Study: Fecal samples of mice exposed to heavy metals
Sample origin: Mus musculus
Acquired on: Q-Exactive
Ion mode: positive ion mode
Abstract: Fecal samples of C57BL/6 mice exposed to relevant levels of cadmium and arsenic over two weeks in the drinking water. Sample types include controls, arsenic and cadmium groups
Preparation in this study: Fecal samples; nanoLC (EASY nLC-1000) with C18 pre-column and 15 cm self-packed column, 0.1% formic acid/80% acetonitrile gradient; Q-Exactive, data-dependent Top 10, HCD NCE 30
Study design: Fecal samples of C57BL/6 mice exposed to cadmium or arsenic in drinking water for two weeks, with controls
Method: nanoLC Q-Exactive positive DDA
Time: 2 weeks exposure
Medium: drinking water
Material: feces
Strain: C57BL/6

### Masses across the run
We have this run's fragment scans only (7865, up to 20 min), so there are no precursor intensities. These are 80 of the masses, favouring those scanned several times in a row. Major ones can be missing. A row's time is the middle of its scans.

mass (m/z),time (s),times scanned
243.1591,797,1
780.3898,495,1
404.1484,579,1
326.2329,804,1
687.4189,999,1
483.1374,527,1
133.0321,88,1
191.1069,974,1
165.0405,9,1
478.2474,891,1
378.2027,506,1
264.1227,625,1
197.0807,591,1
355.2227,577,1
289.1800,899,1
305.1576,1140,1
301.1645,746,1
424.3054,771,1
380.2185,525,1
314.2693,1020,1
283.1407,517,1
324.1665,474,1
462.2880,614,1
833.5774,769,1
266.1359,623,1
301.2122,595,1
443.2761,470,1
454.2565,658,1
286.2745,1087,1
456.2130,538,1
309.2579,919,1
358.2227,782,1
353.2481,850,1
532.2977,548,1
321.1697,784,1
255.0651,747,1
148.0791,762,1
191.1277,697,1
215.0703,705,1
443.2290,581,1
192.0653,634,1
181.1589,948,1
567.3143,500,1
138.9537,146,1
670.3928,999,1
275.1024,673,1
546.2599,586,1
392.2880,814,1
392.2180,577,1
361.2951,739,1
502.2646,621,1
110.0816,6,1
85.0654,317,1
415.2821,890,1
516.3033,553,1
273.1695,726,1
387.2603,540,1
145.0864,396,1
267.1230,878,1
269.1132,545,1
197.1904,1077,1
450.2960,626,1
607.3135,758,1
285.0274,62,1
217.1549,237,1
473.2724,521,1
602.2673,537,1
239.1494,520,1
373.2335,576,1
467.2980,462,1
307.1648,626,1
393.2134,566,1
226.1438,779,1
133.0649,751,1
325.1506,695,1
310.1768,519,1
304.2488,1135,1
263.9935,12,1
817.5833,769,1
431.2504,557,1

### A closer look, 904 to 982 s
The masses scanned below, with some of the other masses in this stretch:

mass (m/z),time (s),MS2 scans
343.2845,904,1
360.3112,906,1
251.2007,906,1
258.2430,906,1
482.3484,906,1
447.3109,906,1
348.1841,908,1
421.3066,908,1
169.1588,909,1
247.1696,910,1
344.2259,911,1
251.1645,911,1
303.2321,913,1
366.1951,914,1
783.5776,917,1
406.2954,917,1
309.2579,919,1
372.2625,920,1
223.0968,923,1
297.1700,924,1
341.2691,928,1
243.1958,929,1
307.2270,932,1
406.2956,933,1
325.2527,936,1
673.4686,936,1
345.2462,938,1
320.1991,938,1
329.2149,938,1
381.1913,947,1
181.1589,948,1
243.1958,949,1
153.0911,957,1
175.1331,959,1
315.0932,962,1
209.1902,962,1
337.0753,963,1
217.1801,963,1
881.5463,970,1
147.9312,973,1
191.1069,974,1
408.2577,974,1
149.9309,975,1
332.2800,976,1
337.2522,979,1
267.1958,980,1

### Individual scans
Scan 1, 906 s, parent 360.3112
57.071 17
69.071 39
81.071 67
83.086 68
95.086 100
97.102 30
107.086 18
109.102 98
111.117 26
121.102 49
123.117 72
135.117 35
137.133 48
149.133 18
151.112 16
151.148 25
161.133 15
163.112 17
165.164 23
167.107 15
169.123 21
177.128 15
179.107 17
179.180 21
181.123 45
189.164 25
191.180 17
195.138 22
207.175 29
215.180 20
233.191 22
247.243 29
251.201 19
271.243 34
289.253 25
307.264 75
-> Likely formula C20H38O4 ([M+NH4]+, ion C20H42NO4+).
Fragment ions: 307.264: C20H35O2+ (loss of 2 H2O + NH3) | 289.253: C20H33O+ | 271.243: C20H31+ | 247.243: C18H31+ | 195.138: C12H19O2+ | 191.180: C14H23+ | 189.164: C14H21+ | 181.123: C11H17O2+ | 179.180: C13H23+ | 179.107: C11H15O2+ | 177.128: C12H17O+ | 169.123: C10H17O2+ | 167.107: C10H15O2+ | 165.164: C12H21+ | 163.112: C11H15O+ | 161.133: C12H17+ | 151.148: C11H19+ | 151.112: C10H15O+ | 149.133: C11H17+ | 137.133: C10H17+ | 135.117: C10H15+ | 123.117: C9H15+ | 121.102: C9H13+ | 111.117: C8H15+ | 109.102: C8H13+ | 107.086: C8H11+ | 97.102: C7H13+ | 95.086: C7H11+ | 83.086: C6H11+ | 81.071: C6H9+ | 69.071: C5H9+ | 57.071: C4H9+

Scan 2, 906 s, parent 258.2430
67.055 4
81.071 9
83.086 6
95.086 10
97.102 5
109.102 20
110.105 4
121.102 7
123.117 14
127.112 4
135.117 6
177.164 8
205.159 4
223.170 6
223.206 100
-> Likely formula C15H28O2 ([M+NH4]+, ion C15H32NO2+).
Fragment ions: 223.206: C15H27O+ (loss of H2O + NH3) | 177.164: C13H21+ | 135.117: C10H15+ | 127.112: C8H15O+ | 123.117: C9H15+ | 121.102: C9H13+ | 109.102: C8H13+ | 97.102: C7H13+ | 95.086: C7H11+ | 83.086: C6H11+ | 81.071: C6H9+ | 67.055: C5H7+

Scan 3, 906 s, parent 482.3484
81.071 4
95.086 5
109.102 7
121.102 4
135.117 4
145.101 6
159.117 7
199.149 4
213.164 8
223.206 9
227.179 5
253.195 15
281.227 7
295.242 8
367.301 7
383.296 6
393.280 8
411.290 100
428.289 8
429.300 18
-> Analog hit: trihydroxycholestanoic acid | CC(CCCC(C)C1CCC2C3C(O)CC4CC(O)CCC4(C)C3CC(O)C12C)C(=O)O | [M+NH4]+ | delta +13.9793 | +O -H2. Likely C27H44O6, observed as [M+NH4]+. Likely change: CH2 oxidized to a carbonyl. Treat the relationship as a lead only.
Fragment ions: 429.300: C27H41O4+ (loss of 2 H2O + NH3) | 411.290: C27H39O3+ | 393.280: C27H37O2+ | 253.195: C19H25+ | 227.179: C17H23+ | 213.164: C16H21+ | 199.149: C15H19+ | 159.117: C12H15+ | 145.101: C11H13+ | 135.117: C10H15+ | 121.102: C9H13+ | 109.102: C8H13+ | 95.086: C7H11+ | 81.071: C6H9+

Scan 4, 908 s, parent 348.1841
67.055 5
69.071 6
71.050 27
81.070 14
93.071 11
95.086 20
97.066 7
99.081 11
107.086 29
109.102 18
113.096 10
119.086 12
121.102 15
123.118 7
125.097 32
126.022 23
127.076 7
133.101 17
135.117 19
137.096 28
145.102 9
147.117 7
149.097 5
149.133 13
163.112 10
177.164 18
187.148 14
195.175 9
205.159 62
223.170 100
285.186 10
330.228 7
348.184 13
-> Likely formula C16H29NO5S ([M+H]+, ion C16H30NO5S+).
Fragment ions: 348.184: C16H30NO5S+ (precursor) | 223.170: C14H23O2+ | 205.159: C14H21O+ | 195.175: C13H23O+ | 187.148: C14H19+ | 177.164: C13H21+ | 163.112: C11H15O+ | 149.133: C11H17+ | 149.097: C10H13O+ | 147.117: C11H15+ | 145.102: C11H13+ | 137.096: C9H13O+ | 135.117: C10H15+ | 133.101: C10H13+ | 127.076: C7H11O2+ | 126.022: C2H8NO3S+ | 125.097: C8H13O+ | 123.118: C9H15+ | 121.102: C9H13+ | 119.086: C9H11+ | 113.096: C7H13O+ | 109.102: C8H13+ | 107.086: C8H11+ | 99.081: C6H11O+ | 97.066: C6H9O+ | 95.086: C7H11+ | 93.071: C7H9+ | 81.070: C6H9+ | 71.050: C4H7O+ | 69.071: C5H9+ | 67.055: C5H7+

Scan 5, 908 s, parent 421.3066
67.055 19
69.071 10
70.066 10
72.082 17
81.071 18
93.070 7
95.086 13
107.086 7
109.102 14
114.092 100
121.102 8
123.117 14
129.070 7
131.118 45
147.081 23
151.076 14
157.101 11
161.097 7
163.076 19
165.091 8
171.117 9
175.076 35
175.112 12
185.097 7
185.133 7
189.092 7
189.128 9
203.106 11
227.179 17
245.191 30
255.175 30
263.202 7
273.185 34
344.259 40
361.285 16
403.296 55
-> Likely formula C24H40N2O4 ([M+H]+, ion C24H41N2O4+).
Fragment ions: 403.296: C24H39N2O3+ (loss of H2O) | 361.285: C22H37N2O2+ (loss of C2H4O2) | 344.259: C22H34NO2+ (loss of C2H7NO2) | 273.185: C18H25O2+ | 263.202: C17H27O2+ | 245.191: C17H25O+ | 227.179: C17H23+ | 203.106: C13H15O2+ | 189.128: C13H17O+ | 189.092: C12H13O2+ | 185.133: C14H17+ | 185.097: C13H13O+ | 175.112: C12H15O+ | 175.076: C11H11O2+ | 171.117: C13H15+ | 165.091: C10H13O2+ | 163.076: C10H11O2+ | 161.097: C11H13O+ | 157.101: C12H13+ | 151.076: C9H11O2+ | 147.081: C10H11O+ | 131.118: C6H15N2O+ | 129.070: C10H9+ | 123.117: C9H15+ | 121.102: C9H13+ | 114.092: C6H12NO+ | 109.102: C8H13+ | 107.086: C8H11+ | 95.086: C7H11+ | 93.070: C7H9+ | 81.071: C6H9+ | 72.082: C4H10N+ | 70.066: C4H8N+ | 69.071: C5H9+ | 67.055: C5H7+

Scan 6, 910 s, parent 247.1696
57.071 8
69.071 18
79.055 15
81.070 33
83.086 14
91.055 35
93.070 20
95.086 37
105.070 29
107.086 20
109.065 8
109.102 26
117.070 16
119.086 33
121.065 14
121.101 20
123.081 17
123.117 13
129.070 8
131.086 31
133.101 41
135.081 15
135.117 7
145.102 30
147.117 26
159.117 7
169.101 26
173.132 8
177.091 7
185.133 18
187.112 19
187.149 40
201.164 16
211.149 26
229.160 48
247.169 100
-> The ion is C16H23O2+. Possibly formed in the source.
Fragment ions: 247.169: C16H23O2+ (precursor) | 229.160: C16H21O+ (loss of H2O) | 211.149: C16H19+ (loss of 2 H2O) | 201.164: C15H21+ (loss of CH2O2) | 187.149: C14H19+ (loss of C2H4O2) | 187.112: C13H15O+ (loss of C3H8O) | 185.133: C14H17+ (loss of C2H6O2) | 177.091: C11H13O2+ (loss of C5H10) | 173.132: C13H17+ (loss of C3H6O2) | 169.101: C13H13+ | 159.117: C12H15+ (loss of C4H8O2) | 147.117: C11H15+ | 145.102: C11H13+ | 135.117: C10H15+ | 135.081: C9H11O+ | 133.101: C10H13+ | 131.086: C10H11+ | 129.070: C10H9+ | 123.117: C9H15+ | 123.081: C8H11O+ | 121.101: C9H13+ | 121.065: C8H9O+ | 119.086: C9H11+ | 117.070: C9H9+ | 109.102: C8H13+ | 109.065: C7H9O+ | 107.086: C8H11+ | 105.070: C8H9+ | 95.086: C7H11+ | 93.070: C7H9+ | 91.055: C7H7+ | 83.086: C6H11+ | 81.070: C6H9+ | 79.055: C6H7+ | 69.071: C5H9+ | 57.071: C4H9+

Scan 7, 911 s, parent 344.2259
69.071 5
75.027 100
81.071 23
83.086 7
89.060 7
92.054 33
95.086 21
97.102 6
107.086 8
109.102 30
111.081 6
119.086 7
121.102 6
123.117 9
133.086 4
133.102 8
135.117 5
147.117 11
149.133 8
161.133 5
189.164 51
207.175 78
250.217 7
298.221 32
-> Likely formula C18H33NO3S ([M+H]+, ion C18H34NO3S+).
Fragment ions: 298.221: C17H32NOS+ (loss of CH2O2) | 250.217: C16H28NO+ (loss of C2H6O2S) | 207.175: C14H23O+ | 189.164: C14H21+ | 161.133: C12H17+ | 149.133: C11H17+ | 147.117: C11H15+ | 135.117: C10H15+ | 133.102: C10H13+ | 123.117: C9H15+ | 121.102: C9H13+ | 119.086: C9H11+ | 111.081: C7H11O+ | 109.102: C8H13+ | 107.086: C8H11+ | 97.102: C7H13+ | 95.086: C7H11+ | 92.054: C3H10NS+ | 83.086: C6H11+ | 81.071: C6H9+ | 75.027: C3H7S+ | 69.071: C5H9+

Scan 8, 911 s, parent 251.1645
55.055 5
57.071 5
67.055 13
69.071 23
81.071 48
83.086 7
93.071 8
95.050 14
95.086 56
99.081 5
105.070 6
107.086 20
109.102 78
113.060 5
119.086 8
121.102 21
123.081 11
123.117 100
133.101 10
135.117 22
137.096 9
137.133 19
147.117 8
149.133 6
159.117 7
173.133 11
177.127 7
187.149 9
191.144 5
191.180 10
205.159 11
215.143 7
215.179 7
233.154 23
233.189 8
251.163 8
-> Likely formula C15H22O3 ([M+H]+, ion C15H23O3+). This scan alone may not settle the call.
Fragment ions: 251.163: C15H23O3+ (precursor) | 233.154: C15H21O2+ (loss of H2O) | 215.143: C15H19O+ (loss of 2 H2O) | 205.159: C14H21O+ (loss of CH2O2) | 191.144: C13H19O+ (loss of C2H4O2) | 187.149: C14H19+ (loss of CH2O2 + H2O) | 177.127: C12H17O+ (loss of C3H6O2) | 173.133: C13H17+ (loss of C2H6O3) | 159.117: C12H15+ (loss of C3H8O3) | 149.133: C11H17+ | 147.117: C11H15+ | 137.133: C10H17+ | 137.096: C9H13O+ | 135.117: C10H15+ | 133.101: C10H13+ | 123.117: C9H15+ | 123.081: C8H11O+ | 121.102: C9H13+ | 119.086: C9H11+ | 113.060: C6H9O2+ | 109.102: C8H13+ | 107.086: C8H11+ | 105.070: C8H9+ | 99.081: C6H11O+ | 95.086: C7H11+ | 95.050: C6H7O+ | 93.071: C7H9+ | 83.086: C6H11+ | 81.071: C6H9+ | 69.071: C5H9+ | 67.055: C5H7+ | 57.071: C4H9+ | 55.055: C4H7+

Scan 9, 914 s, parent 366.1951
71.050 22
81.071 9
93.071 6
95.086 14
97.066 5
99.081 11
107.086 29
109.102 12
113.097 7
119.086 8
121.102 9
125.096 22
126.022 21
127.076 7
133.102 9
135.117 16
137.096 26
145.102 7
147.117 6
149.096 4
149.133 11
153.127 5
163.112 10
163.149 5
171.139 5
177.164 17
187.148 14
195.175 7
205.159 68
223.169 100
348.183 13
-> Small ions: 171.139 C10H19O2+, 149.133 C11H17+, 147.117 C11H15+, 145.102 C11H13+, 135.117 C10H15+, 133.102 C10H13+, 121.102 C9H13+, 119.086 C9H11+, 113.097 C7H13O+, 109.102 C8H13+, 107.086 C8H11+, 99.081 C6H11O+, 95.086 C7H11+, 93.071 C7H9+, 81.071 C6H9+, 71.050 C4H7O+. Tentative formulas, best first: C16H32NO6S+ 0.45.

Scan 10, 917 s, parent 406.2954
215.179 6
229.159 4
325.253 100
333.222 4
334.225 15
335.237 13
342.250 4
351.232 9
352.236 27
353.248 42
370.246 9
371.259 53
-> Likely formula C24H36O4 ([M+NH4]+, ion C24H40NO4+). Likely class: Steroids and steroid derivatives.
Chance of each structure for C24H36O4 [M+NH4]+: 3,12-Diketocholanic acid, CC(CCC(=O)O)C1CCC2C3CCC4CC(=O)CCC4(C)C3CC(=O)C12C (0.35) | 3,7-Diketocholanic acid, CC(CCC(=O)O)C1CCC2C3C(=O)CC4CC(=O)CCC4(C)C3CCC12C (0.11) | 3,6-Diketocholanic acid, CC(CCC(=O)O)C1CCC2C3CC(=O)C4CC(=O)CCC4(C)C3CCC12C (0.05) | 3beta-Hydroxy-19-oxochol-5-en-24-oic Acid, CC(CCC(=O)O)C1CCC2C3CC=C4CC(O)CCC4(C=O)C3CCC12C (0.05) | 7,12-Dioxo-5beta-cholan-24-oic acid, CC(CCC(=O)O)C1CCC2C3C(=O)CC4CCCCC4(C)C3CC(=O)C12C (0.04) | none of these (0.40)
Fragment ions: 371.259: C24H35O3+ (loss of H2O + NH3) | 353.248: C24H33O2+ (loss of 2 H2O + NH3) | 335.237: C24H31O+ | 325.253: C23H33O+ | 229.159: C16H21O+ | 215.179: C16H23+

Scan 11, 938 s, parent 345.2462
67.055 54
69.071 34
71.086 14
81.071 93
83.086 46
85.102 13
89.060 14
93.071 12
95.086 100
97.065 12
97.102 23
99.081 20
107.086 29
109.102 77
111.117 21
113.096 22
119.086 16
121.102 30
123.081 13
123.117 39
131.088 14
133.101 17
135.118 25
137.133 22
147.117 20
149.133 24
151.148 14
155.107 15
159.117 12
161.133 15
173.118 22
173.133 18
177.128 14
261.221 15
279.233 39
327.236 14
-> Mass differences fit H2O to 327.236. Tentative formulas, best first: C19H37O3S+ 0.66. If C19H37O3S+: fragments: 327.236 C19H35O2S+, 279.233 C18H31O2+, 261.221 C18H29O+, 177.128 C12H17O+, 173.133 C13H17+, 173.118 C9H17O3+, 161.133 C12H17+, 159.117 C12H15+, 155.107 C9H15O2+, 151.148 C11H19+, 149.133 C11H17+, 147.117 C11H15+, 137.133 C10H17+, 135.118 C10H15+, 133.101 C10H13+, 123.117 C9H15+, 123.081 C8H11O+, 121.102 C9H13+, 119.086 C9H11+, 113.096 C7H13O+, 111.117 C8H15+, 109.102 C8H13+, 107.086 C8H11+, 99.081 C6H11O+, 97.102 C7H13+, 97.065 C6H9O+, 95.086 C7H11+, 93.071 C7H9+, 85.102 C6H13+, 83.086 C6H11+, 81.071 C6H9+, 71.086 C5H11+, 69.071 C5H9+, 67.055 C5H7+.

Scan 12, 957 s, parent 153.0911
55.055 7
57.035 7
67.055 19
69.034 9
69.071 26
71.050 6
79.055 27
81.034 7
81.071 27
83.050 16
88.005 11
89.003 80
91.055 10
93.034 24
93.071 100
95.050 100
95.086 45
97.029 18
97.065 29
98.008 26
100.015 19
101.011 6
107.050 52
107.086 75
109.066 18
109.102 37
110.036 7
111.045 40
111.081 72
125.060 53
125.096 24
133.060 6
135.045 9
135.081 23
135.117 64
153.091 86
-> Likely formula C9H12O2 ([M+H]+, ion C9H13O2+).
Chance of each structure for C9H12O2 [M+H]+: 2-Propenyl 2,4-hexadienoate, C=CCOC(=O)C=CC=CC (0.13) | none of these (0.87)
Fragment ions: 153.091: C9H13O2+ (precursor) | 135.081: C9H11O+ (loss of H2O) | 125.096: C8H13O+ (loss of CO) | 125.060: C7H9O2+ (loss of C2H4) | 111.081: C7H11O+ (loss of C2H2O) | 111.045: C6H7O2+ (loss of C3H6) | 109.102: C8H13+ (loss of CO2) | 109.066: C7H9O+ (loss of C2H4O) | 107.086: C8H11+ (loss of CH2O2) | 107.050: C7H7O+ (loss of C2H6O) | 97.065: C6H9O+ (loss of C3H4O) | 97.029: C5H5O2+ (loss of C4H8) | 95.086: C7H11+ (loss of C2H2O2) | 95.050: C6H7O+ (loss of C3H6O) | 93.071: C7H9+ (loss of C2H4O2) | 93.034: C6H5O+ (loss of C3H8O) | 91.055: C7H7+ (loss of C2H6O2) | 83.050: C5H7O+ (loss of C4H6O) | 81.071: C6H9+ (loss of C3H4O2) | 81.034: C5H5O+ (loss of C4H8O) | 79.055: C6H7+ (loss of C3H6O2) | 71.050: C4H7O+ (loss of C5H6O) | 69.071: C5H9+ (loss of C4H4O2) | 69.034: C4H5O+ (loss of C5H8O) | 67.055: C5H7+ (loss of C4H6O2) | 57.035: C3H5O+ (loss of C6H8O) | 55.055: C4H7+ (loss of C5H6O2)

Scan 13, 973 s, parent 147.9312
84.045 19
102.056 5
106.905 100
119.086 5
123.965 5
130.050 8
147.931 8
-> Not annotated.

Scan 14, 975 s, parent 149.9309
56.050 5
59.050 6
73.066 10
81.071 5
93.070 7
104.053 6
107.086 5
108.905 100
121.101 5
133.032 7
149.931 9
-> Not annotated.

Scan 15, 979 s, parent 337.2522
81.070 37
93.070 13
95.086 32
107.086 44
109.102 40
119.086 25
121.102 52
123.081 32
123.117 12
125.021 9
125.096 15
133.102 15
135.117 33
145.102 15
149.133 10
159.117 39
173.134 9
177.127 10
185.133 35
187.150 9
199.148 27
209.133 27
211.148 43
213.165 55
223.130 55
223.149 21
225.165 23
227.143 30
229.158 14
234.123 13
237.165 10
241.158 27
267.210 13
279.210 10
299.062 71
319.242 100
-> The ion is C24H33O+. Possibly formed in the source.
Fragment ions: 319.242: C24H31+ (loss of H2O) | 279.210: C21H27+ (loss of C3H6O) | 237.165: C18H21+ | 229.158: C16H21O+ | 225.165: C17H21+ | 223.149: C17H19+ | 213.165: C16H21+ | 211.148: C16H19+ | 209.133: C16H17+ | 199.148: C15H19+ | 187.150: C14H19+ | 185.133: C14H17+ | 173.134: C13H17+ | 159.117: C12H15+ | 149.133: C11H17+ | 145.102: C11H13+ | 135.117: C10H15+ | 133.102: C10H13+ | 125.096: C8H13O+ | 123.117: C9H15+ | 123.081: C8H11O+ | 121.102: C9H13+ | 119.086: C9H11+ | 109.102: C8H13+ | 107.086: C8H11+ | 95.086: C7H11+ | 93.070: C7H9+ | 81.070: C6H9+

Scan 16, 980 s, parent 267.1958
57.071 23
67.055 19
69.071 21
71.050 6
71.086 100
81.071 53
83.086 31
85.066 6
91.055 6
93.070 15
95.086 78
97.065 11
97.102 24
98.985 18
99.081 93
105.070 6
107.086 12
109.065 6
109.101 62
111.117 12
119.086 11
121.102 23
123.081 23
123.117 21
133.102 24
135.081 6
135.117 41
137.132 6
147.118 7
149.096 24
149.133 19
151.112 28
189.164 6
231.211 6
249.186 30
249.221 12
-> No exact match. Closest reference: FA 18:2;O ([M+H]+ 297.2424), shifted by -30.0470 (-C2H6). Likely C16H26O3, observed as [M+H]+. The scaffold is a hypothesis.
Fragment ions: 249.186: C16H25O2+ (loss of H2O) | 151.112: C10H15O+ | 149.133: C11H17+ | 147.118: C11H15+ | 137.132: C10H17+ | 135.117: C10H15+ | 135.081: C9H11O+ | 133.102: C10H13+ | 123.117: C9H15+ | 123.081: C8H11O+ | 121.102: C9H13+ | 119.086: C9H11+ | 109.101: C8H13+ | 107.086: C8H11+ | 105.070: C8H9+ | 99.081: C6H11O+ | 97.102: C7H13+ | 97.065: C6H9O+ | 95.086: C7H11+ | 93.070: C7H9+ | 91.055: C7H7+ | 83.086: C6H11+ | 81.071: C6H9+ | 71.086: C5H11+ | 69.071: C5H9+ | 67.055: C5H7+ | 57.071: C4H9+

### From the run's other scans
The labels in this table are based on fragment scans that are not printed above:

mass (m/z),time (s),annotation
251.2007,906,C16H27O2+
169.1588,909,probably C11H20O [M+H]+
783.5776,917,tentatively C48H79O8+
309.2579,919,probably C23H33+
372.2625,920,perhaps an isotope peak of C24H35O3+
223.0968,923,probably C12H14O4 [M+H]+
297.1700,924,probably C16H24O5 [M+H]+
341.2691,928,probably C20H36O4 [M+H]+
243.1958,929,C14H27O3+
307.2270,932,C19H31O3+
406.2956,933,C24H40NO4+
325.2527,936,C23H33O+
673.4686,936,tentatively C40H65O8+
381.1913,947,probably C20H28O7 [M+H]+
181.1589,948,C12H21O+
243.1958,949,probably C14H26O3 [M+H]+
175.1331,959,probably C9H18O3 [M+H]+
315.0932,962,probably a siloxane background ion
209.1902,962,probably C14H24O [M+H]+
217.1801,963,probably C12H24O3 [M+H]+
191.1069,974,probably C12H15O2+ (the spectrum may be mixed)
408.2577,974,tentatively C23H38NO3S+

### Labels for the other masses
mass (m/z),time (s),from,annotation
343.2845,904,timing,probably [M+H]+ of the molecule that gives 360.3112 (C20H38O4)
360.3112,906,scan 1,probably C20H38O4 [M+NH4]+
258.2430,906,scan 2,probably C15H28O2 [M+NH4]+
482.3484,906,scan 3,probably C27H44O6 [M+NH4]+
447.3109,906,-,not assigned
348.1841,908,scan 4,probably C16H29NO5S [M+H]+
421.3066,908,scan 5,probably C24H40N2O4 [M+H]+
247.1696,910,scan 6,C16H23O2+
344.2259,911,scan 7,probably C18H33NO3S [M+H]+
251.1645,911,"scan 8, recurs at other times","probably C15H22O3 [M+H]+ (perhaps background, or a peak's tail)"
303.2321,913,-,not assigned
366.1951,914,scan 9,not assigned
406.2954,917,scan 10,probably C24H36O4 [M+NH4]+
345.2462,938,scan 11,not assigned
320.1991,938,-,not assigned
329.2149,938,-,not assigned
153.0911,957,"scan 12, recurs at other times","probably C9H12O2 [M+H]+ (perhaps background, or a peak's tail)"
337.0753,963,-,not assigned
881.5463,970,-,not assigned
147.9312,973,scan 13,not assigned
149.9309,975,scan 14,not assigned
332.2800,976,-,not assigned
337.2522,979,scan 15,C24H33O+
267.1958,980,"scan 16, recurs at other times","probably C16H26O3 [M+H]+ (perhaps background, or a peak's tail)"

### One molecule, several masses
- At 906 s, 2 masses probably come from one molecule, C20H38O4: 360.3112 [M+NH4]+ and 343.2845 [M+H]+.